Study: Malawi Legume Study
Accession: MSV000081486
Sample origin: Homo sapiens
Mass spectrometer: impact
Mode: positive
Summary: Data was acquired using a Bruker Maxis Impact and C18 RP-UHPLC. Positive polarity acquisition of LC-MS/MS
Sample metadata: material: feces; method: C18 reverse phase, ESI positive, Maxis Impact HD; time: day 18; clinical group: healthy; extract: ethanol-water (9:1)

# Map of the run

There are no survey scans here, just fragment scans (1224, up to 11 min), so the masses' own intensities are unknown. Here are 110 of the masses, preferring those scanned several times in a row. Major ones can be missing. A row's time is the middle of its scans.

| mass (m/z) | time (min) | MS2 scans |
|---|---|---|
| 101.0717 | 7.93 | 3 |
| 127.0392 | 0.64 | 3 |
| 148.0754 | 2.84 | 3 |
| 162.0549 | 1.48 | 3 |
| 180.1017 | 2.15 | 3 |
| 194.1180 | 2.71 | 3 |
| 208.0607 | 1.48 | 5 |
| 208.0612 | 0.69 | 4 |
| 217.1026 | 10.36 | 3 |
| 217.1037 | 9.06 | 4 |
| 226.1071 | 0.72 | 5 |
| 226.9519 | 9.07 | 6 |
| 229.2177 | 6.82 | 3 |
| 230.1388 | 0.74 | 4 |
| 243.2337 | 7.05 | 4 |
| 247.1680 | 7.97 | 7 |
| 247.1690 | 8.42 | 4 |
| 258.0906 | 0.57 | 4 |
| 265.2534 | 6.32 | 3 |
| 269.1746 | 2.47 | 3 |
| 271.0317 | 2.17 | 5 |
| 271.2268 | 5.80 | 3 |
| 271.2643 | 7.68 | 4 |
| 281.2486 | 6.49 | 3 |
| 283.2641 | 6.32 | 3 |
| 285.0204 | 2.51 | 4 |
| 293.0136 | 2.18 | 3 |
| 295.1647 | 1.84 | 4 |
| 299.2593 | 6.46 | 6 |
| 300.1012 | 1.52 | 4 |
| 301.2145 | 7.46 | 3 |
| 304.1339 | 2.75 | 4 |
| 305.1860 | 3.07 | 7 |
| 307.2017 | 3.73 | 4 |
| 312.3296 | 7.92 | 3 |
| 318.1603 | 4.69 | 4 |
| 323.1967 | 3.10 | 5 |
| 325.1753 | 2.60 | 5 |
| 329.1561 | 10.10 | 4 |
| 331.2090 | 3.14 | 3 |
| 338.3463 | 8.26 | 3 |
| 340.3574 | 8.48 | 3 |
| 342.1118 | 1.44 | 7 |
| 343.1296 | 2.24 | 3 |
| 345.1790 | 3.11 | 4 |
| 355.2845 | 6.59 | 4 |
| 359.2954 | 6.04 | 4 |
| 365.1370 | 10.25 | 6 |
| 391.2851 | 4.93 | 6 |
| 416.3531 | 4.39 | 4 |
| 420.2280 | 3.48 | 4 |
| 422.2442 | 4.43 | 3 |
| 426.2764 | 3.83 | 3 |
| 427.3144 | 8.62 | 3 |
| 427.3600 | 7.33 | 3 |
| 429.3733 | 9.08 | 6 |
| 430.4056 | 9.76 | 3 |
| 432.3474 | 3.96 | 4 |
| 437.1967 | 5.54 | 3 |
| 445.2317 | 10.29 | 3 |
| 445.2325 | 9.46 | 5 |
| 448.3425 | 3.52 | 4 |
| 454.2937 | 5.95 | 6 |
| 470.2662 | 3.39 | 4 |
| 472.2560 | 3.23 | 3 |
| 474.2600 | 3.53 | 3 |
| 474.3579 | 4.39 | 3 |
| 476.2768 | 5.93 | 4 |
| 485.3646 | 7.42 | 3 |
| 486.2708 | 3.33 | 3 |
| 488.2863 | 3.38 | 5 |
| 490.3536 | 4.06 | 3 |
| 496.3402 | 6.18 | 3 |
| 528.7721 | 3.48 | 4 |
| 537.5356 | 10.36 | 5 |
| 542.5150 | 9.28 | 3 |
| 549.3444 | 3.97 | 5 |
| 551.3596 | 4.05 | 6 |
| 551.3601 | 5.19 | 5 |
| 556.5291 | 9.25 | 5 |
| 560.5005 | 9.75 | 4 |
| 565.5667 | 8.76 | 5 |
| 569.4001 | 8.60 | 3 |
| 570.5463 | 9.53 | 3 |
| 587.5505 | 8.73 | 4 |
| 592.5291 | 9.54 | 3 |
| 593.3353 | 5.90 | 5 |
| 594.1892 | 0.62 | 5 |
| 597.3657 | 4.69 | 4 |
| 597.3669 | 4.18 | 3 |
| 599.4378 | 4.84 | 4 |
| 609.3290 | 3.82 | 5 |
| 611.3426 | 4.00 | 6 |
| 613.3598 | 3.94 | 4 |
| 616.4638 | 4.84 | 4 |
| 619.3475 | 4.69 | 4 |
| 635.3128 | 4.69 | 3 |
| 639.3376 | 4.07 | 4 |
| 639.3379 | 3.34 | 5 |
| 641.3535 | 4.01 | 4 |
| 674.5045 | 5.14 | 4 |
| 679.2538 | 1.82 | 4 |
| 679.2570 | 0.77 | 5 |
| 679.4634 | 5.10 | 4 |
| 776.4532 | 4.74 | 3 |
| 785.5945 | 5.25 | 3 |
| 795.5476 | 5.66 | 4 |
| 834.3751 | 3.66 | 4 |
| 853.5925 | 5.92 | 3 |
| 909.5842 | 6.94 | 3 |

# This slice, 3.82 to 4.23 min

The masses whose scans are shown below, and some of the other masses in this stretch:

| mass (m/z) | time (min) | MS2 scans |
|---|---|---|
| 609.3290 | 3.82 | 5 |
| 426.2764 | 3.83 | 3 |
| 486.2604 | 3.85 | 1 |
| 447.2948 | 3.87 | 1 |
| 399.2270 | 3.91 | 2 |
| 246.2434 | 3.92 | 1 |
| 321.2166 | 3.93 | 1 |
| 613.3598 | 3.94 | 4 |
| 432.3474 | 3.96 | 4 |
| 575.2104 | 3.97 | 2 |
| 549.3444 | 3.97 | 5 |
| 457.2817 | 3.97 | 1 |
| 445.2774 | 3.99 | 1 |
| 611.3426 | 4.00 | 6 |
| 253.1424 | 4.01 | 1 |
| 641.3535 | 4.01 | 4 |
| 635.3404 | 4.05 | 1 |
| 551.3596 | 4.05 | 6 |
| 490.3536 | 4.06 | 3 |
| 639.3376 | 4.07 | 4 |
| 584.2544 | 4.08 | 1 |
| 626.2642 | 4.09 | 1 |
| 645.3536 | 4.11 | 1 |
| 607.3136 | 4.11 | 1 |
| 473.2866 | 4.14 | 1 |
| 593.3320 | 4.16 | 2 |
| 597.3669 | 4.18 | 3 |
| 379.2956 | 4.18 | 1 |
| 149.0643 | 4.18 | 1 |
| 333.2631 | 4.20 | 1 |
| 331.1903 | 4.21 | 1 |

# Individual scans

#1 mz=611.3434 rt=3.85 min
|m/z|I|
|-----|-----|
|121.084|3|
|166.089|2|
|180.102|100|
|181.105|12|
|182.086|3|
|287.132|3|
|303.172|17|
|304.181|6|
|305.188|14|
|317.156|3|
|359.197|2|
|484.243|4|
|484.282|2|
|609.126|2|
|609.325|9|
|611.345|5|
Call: Ion C33H47N4O7+, likely [M+H]+ of C33H46N4O7; structure open. (p = 0.80).
Assigned peaks:
  611.345 precursor
  304.181 C20H22N3+
  180.102 C10H14NO2+

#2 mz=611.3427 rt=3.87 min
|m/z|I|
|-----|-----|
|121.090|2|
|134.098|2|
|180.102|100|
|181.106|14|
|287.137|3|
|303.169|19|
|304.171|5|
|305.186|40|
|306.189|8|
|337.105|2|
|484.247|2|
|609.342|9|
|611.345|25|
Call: Ion C33H47N4O7+, likely [M+H]+ of C33H46N4O7; structure open. (p = 0.81).
Assigned peaks:
  611.345 precursor
  305.186 C17H25N2O3+
  180.102 C10H14NO2+

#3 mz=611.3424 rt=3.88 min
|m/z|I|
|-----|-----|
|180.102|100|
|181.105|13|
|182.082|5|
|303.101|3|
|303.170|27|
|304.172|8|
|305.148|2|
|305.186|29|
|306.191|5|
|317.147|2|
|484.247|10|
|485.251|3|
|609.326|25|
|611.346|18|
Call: Ion C33H47N4O7+, likely [M+H]+ of C33H46N4O7; structure open. (p = 0.81). Likely class: Tetrapyrroles and derivatives.
Assigned peaks:
  611.346 precursor
  305.186 C17H25N2O3+
  303.170 C17H23N2O3+
  182.082 C9H12NO3+
  180.102 C10H14NO2+

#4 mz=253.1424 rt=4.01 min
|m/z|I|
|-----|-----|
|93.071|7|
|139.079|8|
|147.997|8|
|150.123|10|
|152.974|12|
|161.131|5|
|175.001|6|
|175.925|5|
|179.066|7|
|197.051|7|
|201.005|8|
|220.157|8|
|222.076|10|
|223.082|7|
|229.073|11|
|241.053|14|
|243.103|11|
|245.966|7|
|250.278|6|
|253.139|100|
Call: Best ion formula, uncertain: C12H22NaO4+. This ion alone may not settle the call.

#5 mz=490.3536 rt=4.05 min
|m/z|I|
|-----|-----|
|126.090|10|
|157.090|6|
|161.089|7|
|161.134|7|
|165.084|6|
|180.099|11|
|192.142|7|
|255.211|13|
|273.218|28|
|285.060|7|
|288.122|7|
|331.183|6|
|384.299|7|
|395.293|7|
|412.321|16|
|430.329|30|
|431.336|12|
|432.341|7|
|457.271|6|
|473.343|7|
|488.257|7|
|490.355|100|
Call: Best ion formula, uncertain: C29H48NO5+.

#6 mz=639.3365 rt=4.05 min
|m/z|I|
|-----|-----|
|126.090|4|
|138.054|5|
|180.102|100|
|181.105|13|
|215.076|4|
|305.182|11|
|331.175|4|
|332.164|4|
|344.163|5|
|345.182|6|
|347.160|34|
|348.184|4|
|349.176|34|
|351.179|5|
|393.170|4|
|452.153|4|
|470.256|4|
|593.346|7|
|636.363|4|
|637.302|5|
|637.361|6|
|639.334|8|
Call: Ion C34H47N4O8+, likely [M+H]+ of C34H46N4O8; structure open. This scan alone may not settle the call. (p = 0.71).
Assigned peaks:
  639.334 precursor
  470.256 C27H36NO6+
  349.176 C18H25N2O5+
  347.160 C18H23N2O5+
  332.164 C22H22NO2+
  305.182 C12H25N4O5+
  180.102 C10H14NO2+
  138.054 C7H8NO2+

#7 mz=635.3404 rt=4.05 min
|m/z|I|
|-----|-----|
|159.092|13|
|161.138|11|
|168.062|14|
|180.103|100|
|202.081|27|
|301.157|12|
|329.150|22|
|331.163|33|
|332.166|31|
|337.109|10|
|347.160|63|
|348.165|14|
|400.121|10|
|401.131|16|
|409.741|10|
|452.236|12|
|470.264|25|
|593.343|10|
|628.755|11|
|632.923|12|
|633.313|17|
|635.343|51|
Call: Best ion formula, uncertain: C33H48N4NaO7+. This ion alone may not settle the call. (p = 0.68).
Assigned peaks:
  635.343 precursor
  180.103 C10H14NO2+
  159.092 C10H11N2+

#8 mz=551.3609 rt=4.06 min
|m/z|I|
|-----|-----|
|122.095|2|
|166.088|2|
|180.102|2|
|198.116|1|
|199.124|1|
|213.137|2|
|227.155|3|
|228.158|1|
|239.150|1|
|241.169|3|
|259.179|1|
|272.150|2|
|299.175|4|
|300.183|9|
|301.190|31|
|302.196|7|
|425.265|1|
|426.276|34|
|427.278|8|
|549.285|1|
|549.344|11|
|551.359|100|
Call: Best ion formula, uncertain: C32H47N4O4+. (p = 0.50).
Assigned peaks:
  551.359 precursor
  426.276 C25H36N3O3+
  301.190 C18H25N2O2+
  299.175 C18H23N2O2+
  241.169 C16H21N2+
  227.155 C15H19N2+
  213.137 C14H17N2+
  180.102 C10H14NO2+

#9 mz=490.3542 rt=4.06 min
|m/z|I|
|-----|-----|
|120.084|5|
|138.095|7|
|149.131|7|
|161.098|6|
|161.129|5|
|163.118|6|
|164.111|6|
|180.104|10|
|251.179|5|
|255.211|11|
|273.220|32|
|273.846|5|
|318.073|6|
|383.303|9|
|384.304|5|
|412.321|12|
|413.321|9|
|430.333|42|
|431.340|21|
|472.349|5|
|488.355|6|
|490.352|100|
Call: Best ion formula, uncertain: C29H48NO5+. (p = 0.90).
Candidates for C29H47NO5 [M+H]+, with the chance of each:
  CC(=O)OC1CC2C3CCC4C(=O)C(O)CCC4(C)C3CCC2(C)C1C(C)C1NCC(C)CC1O 11%
  CC(=O)OC1CC(CO)CNC12OC1CC3C4CCC5CC(O)CCC5(C)C4CCC3(C)C1C2C (in silico) 3%
  not listed 86%
Assigned peaks:
  490.352 precursor
  430.333 C27H44NO3+ (loss of C2H4O2)
  412.321 C27H42NO2+ (loss of C2H6O3)
  273.220 C19H29O+
  255.211 C19H27+
  251.179 C19H23+
  149.131 C11H17+

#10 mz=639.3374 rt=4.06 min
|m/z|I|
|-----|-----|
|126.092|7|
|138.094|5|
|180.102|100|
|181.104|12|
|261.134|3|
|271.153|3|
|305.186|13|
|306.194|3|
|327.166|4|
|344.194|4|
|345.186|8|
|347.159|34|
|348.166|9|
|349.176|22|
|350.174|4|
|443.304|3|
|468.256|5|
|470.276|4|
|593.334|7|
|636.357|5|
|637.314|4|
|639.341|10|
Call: Ion C34H47N4O8+, likely [M+H]+ of C34H46N4O8; structure open. This scan alone may not settle the call. (p = 0.71).
Assigned peaks:
  639.341 precursor
  593.334 C33H45N4O6+ (loss of CH2O2)
  470.276 C24H40NO8+
  468.256 C31H34NO3+
  349.176 C18H25N2O5+
  348.166 C15H26NO8+
  345.186 C24H25O2+
  305.186 C17H25N2O3+
  180.102 C10H14NO2+
  126.092 C7H12NO+

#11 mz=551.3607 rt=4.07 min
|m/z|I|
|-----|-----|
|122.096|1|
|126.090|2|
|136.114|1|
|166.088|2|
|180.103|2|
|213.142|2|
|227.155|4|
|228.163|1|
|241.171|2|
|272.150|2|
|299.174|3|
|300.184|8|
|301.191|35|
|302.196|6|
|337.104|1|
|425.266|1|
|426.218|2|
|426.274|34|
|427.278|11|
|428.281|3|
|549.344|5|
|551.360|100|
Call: Best ion formula, uncertain: C32H47N4O4+. (p = 0.50).
Assigned peaks:
  551.360 precursor
  426.274 C25H36N3O3+
  301.191 C18H25N2O2+
  241.171 C16H21N2+
  227.155 C15H19N2+
  180.103 C10H14NO2+

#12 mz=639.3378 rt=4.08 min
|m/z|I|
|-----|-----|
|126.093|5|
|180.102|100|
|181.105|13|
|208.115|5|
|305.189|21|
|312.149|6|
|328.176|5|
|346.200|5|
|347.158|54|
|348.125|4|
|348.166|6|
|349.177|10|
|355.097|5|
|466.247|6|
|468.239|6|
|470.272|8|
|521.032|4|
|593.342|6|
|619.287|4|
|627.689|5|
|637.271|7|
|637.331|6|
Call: Ion C34H47N4O8+, likely [M+H]+ of C34H46N4O8; structure open. This scan alone may not settle the call. (p = 0.71).
Assigned peaks:
  468.239 C27H34NO6+
  348.166 C15H26NO8+
  346.200 C20H28NO4+
  328.176 C16H26NO6+
  312.149 C21H18N3+
  305.189 C22H25O+
  180.102 C10H14NO2+
  126.093 C7H12NO+

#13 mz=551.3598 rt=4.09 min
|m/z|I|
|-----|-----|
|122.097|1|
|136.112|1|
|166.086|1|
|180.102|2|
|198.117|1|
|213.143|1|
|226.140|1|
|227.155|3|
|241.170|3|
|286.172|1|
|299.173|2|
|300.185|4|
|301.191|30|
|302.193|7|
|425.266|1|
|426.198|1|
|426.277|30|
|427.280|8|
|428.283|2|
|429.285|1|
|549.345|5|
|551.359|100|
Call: Best ion formula, uncertain: C32H47N4O4+. (p = 0.50).
Assigned peaks:
  551.359 precursor
  301.191 C18H25N2O2+
  241.170 C16H21N2+
  227.155 C15H19N2+
  180.102 C10H14NO2+
  136.112 C9H14N+

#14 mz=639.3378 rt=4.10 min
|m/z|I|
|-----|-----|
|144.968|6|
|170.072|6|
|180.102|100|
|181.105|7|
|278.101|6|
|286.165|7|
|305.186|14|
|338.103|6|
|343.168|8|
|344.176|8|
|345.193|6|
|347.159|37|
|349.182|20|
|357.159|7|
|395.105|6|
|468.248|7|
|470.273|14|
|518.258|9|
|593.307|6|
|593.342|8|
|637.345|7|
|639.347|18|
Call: Best ion formula, uncertain: C34H47N4O8+. This scan alone may not settle the call. (p = 0.74).
Assigned peaks:
  639.347 precursor
  518.258 C31H36NO6+
  468.248 C26H34N3O5+
  349.182 C23H25O3+
  347.159 C18H23N2O5+
  344.176 C22H22N3O+
  338.103 C19H16NO5+
  305.186 C17H25N2O3+
  286.165 C14H24NO5+
  278.101 C14H16NO5+
  180.102 C10H14NO2+

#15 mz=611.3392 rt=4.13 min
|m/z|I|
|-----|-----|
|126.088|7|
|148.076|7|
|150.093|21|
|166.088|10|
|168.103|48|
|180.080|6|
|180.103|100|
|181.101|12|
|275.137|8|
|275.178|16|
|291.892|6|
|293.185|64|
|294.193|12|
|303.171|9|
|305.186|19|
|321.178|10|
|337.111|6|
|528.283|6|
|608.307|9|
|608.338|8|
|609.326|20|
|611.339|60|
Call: Best ion formula, uncertain: C33H47N4O7+. This scan alone may not settle the call. (p = 0.73).
Assigned peaks:
  611.339 precursor
  321.178 C12H25N4O6+
  305.186 C17H25N2O3+
  303.171 C17H23N2O3+
  293.185 C16H25N2O3+
  181.101 C14H13+
  180.103 C10H14NO2+
  180.080 C13H10N+
  168.103 C9H14NO2+
  166.088 C9H12NO2+
  148.076 C9H10NO+

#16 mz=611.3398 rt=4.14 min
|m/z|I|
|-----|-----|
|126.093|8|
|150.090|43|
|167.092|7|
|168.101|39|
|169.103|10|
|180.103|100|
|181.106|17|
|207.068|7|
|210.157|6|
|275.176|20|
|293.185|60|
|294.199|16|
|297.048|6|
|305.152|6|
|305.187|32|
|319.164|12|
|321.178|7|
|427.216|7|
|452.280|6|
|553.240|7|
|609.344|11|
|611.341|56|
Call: Best ion formula, uncertain: C33H47N4O7+. This scan alone may not settle the call. (p = 0.67).
Assigned peaks:
  611.341 precursor
  452.280 C28H38NO4+
  427.216 C19H31N4O7+
  321.178 C12H25N4O6+
  319.164 C17H23N2O4+
  305.187 C17H25N2O3+
  297.048 C10H9N4O7+
  293.185 C16H25N2O3+
  275.176 C16H23N2O2+
  180.103 C10H14NO2+

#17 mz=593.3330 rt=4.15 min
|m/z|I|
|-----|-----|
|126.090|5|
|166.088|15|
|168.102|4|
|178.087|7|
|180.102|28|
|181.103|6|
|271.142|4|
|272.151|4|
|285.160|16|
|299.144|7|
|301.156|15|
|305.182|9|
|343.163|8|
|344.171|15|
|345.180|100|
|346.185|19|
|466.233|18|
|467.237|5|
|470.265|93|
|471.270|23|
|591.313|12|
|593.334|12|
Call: Ion C33H45N4O6+, likely [M+H]+ of C33H44N4O6; structure open. (p = 0.94).
Candidates for C33H44N4O6 [M+H]+, with the chance of each:
  Urobilinogen, CCC1=C(C)C(Cc2[nH]c(Cc3[nH]c(CC4NC(=O)C(C)=C4CC)c(C)c3CCC(=O)O)c(CCC(=O)O)c2C)NC1=O 49%
  CCC1=C(C)C(Cc2[nH]c(Cc3[nH]c(CC4NC(=O)C(CC)=C4C)c(C)c3CCC(=O)O)c(CCC(=O)O)c2C)NC1=O 3%
  CCC=C(C)C(Cc1[nH]c(C=C2N=C(CC3NC(=O)C(C)=C3CC)C(C)=C2CCC(=O)O)c(CCC(=O)O)c1C)NC=O 3%
  not listed 45%
Assigned peaks:
  593.334 precursor
  470.265 C26H36N3O5+
  466.233 C26H32N3O5+
  345.180 C19H25N2O4+
  305.182 C12H25N4O5+
  301.156 C17H21N2O3+
  299.144 C22H19O+
  285.160 C17H21N2O2+
  180.102 C10H14NO2+
  178.087 C10H12NO2+
  168.102 C9H14NO2+

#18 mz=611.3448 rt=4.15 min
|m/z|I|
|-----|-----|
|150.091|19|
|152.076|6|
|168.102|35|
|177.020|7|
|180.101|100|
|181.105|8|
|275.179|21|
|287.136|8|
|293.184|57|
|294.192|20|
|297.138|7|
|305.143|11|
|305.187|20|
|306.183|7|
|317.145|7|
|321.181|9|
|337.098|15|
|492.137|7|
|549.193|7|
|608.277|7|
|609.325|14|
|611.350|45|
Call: Ion C33H47N4O7+, likely [M+H]+ of C33H46N4O7; structure open. (p = 0.77). Likely class: Tetrapyrroles and derivatives. This scan alone may not settle the call.
Assigned peaks:
  611.350 precursor
  321.181 C17H25N2O4+
  317.145 C12H21N4O6+
  306.183 C16H24N3O3+
  305.187 C17H25N2O3+
  297.138 C21H17N2+
  294.192 C13H28NO6+
  287.136 C11H19N4O5+
  275.179 C21H23+
  180.101 C10H14NO2+
  168.102 C9H14NO2+
  150.091 C9H12NO+

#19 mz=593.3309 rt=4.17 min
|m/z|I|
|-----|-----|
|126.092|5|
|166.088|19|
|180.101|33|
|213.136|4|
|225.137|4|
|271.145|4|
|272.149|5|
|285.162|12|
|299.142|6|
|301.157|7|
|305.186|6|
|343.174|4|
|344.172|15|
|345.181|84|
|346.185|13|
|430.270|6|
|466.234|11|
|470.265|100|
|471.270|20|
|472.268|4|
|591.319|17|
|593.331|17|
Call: Ion C33H45N4O6+, likely [M+H]+ of C33H44N4O6; structure open. (p = 0.94).
Candidates for C33H44N4O6 [M+H]+, with the chance of each:
  Urobilinogen, CCC1=C(C)C(Cc2[nH]c(Cc3[nH]c(CC4NC(=O)C(C)=C4CC)c(C)c3CCC(=O)O)c(CCC(=O)O)c2C)NC1=O 49%
  CCC1=C(C)C(Cc2[nH]c(Cc3[nH]c(CC4NC(=O)C(CC)=C4C)c(C)c3CCC(=O)O)c(CCC(=O)O)c2C)NC1=O 3%
  CCC=C(C)C(Cc1[nH]c(C=C2N=C(CC3NC(=O)C(C)=C3CC)C(C)=C2CCC(=O)O)c(CCC(=O)O)c1C)NC=O 3%
  not listed 45%
Assigned peaks:
  593.331 precursor
  470.265 C26H36N3O5+
  430.270 C24H36N3O4+
  345.181 C19H25N2O4+
  305.186 C17H25N2O3+
  299.142 C22H19O+
  285.162 C22H21+
  272.149 C13H22NO5+
  271.145 C16H19N2O2+
  166.088 C9H12NO2+
  126.092 C7H12NO+

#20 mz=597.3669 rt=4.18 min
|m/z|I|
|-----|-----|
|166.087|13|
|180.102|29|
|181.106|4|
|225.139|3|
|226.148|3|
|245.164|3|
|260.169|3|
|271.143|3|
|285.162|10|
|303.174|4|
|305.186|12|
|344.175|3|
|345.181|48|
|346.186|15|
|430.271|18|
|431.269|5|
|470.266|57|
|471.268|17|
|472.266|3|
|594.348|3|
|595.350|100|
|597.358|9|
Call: The ion is C33H49N4O6+. (p = 0.97). Likely class: Tetrapyrroles and derivatives.
Assigned peaks:
  597.358 precursor
  430.271 C24H36N3O4+
  345.181 C19H25N2O4+
  305.186 C17H25N2O3+
  303.174 C22H23O+
  180.102 C10H14NO2+
  166.087 C9H12NO2+

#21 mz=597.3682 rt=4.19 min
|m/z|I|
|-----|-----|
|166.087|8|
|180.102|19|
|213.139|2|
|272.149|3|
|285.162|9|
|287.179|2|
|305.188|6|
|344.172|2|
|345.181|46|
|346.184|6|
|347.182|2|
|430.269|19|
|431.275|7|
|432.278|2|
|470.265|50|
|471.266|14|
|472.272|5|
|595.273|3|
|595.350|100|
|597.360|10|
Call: The ion is C33H49N4O6+. (p = 0.93).
Assigned peaks:
  597.360 precursor
  470.265 C26H36N3O5+
  430.269 C24H36N3O4+
  345.181 C19H25N2O4+
  180.102 C10H14NO2+
  166.087 C9H12NO2+

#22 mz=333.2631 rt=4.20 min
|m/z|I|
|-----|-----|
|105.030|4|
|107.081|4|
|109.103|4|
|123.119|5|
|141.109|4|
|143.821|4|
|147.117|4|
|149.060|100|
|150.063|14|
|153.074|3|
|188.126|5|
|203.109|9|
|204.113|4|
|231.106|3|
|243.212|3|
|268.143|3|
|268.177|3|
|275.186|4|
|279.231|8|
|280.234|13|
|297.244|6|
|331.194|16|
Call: Best ion formula, uncertain: C18H37O5+. This scan alone may not settle the call.

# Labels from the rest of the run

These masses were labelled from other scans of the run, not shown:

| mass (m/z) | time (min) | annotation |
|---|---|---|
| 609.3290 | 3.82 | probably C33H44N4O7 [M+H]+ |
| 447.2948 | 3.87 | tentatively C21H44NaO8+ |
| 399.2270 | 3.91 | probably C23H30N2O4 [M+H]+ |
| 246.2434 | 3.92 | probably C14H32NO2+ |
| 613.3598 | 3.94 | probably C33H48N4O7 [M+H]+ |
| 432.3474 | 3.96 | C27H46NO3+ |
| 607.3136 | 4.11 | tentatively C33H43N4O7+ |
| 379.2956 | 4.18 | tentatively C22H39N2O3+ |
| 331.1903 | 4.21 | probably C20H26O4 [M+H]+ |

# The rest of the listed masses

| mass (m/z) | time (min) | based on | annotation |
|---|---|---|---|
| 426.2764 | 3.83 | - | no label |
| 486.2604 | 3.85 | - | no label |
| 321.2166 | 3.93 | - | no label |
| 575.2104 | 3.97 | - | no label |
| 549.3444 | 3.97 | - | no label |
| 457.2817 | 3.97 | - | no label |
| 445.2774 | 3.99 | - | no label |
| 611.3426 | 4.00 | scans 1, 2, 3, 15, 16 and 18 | probably C33H46N4O7 [M+H]+ |
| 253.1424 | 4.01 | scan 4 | tentatively C12H22NaO4+ |
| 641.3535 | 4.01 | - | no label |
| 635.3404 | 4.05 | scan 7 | tentatively C33H48N4NaO7+ |
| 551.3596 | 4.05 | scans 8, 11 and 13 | tentatively C32H47N4O4+ |
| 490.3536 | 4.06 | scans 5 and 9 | tentatively C29H48NO5+ |
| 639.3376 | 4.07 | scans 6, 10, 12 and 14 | probably C34H46N4O8 [M+H]+ |
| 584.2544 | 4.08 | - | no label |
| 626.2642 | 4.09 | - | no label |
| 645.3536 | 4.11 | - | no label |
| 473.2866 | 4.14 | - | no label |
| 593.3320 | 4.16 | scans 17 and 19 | probably C33H44N4O6 [M+H]+ |
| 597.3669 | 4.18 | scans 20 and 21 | C33H49N4O6+ |
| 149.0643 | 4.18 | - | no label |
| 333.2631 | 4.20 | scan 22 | tentatively C18H37O5+ |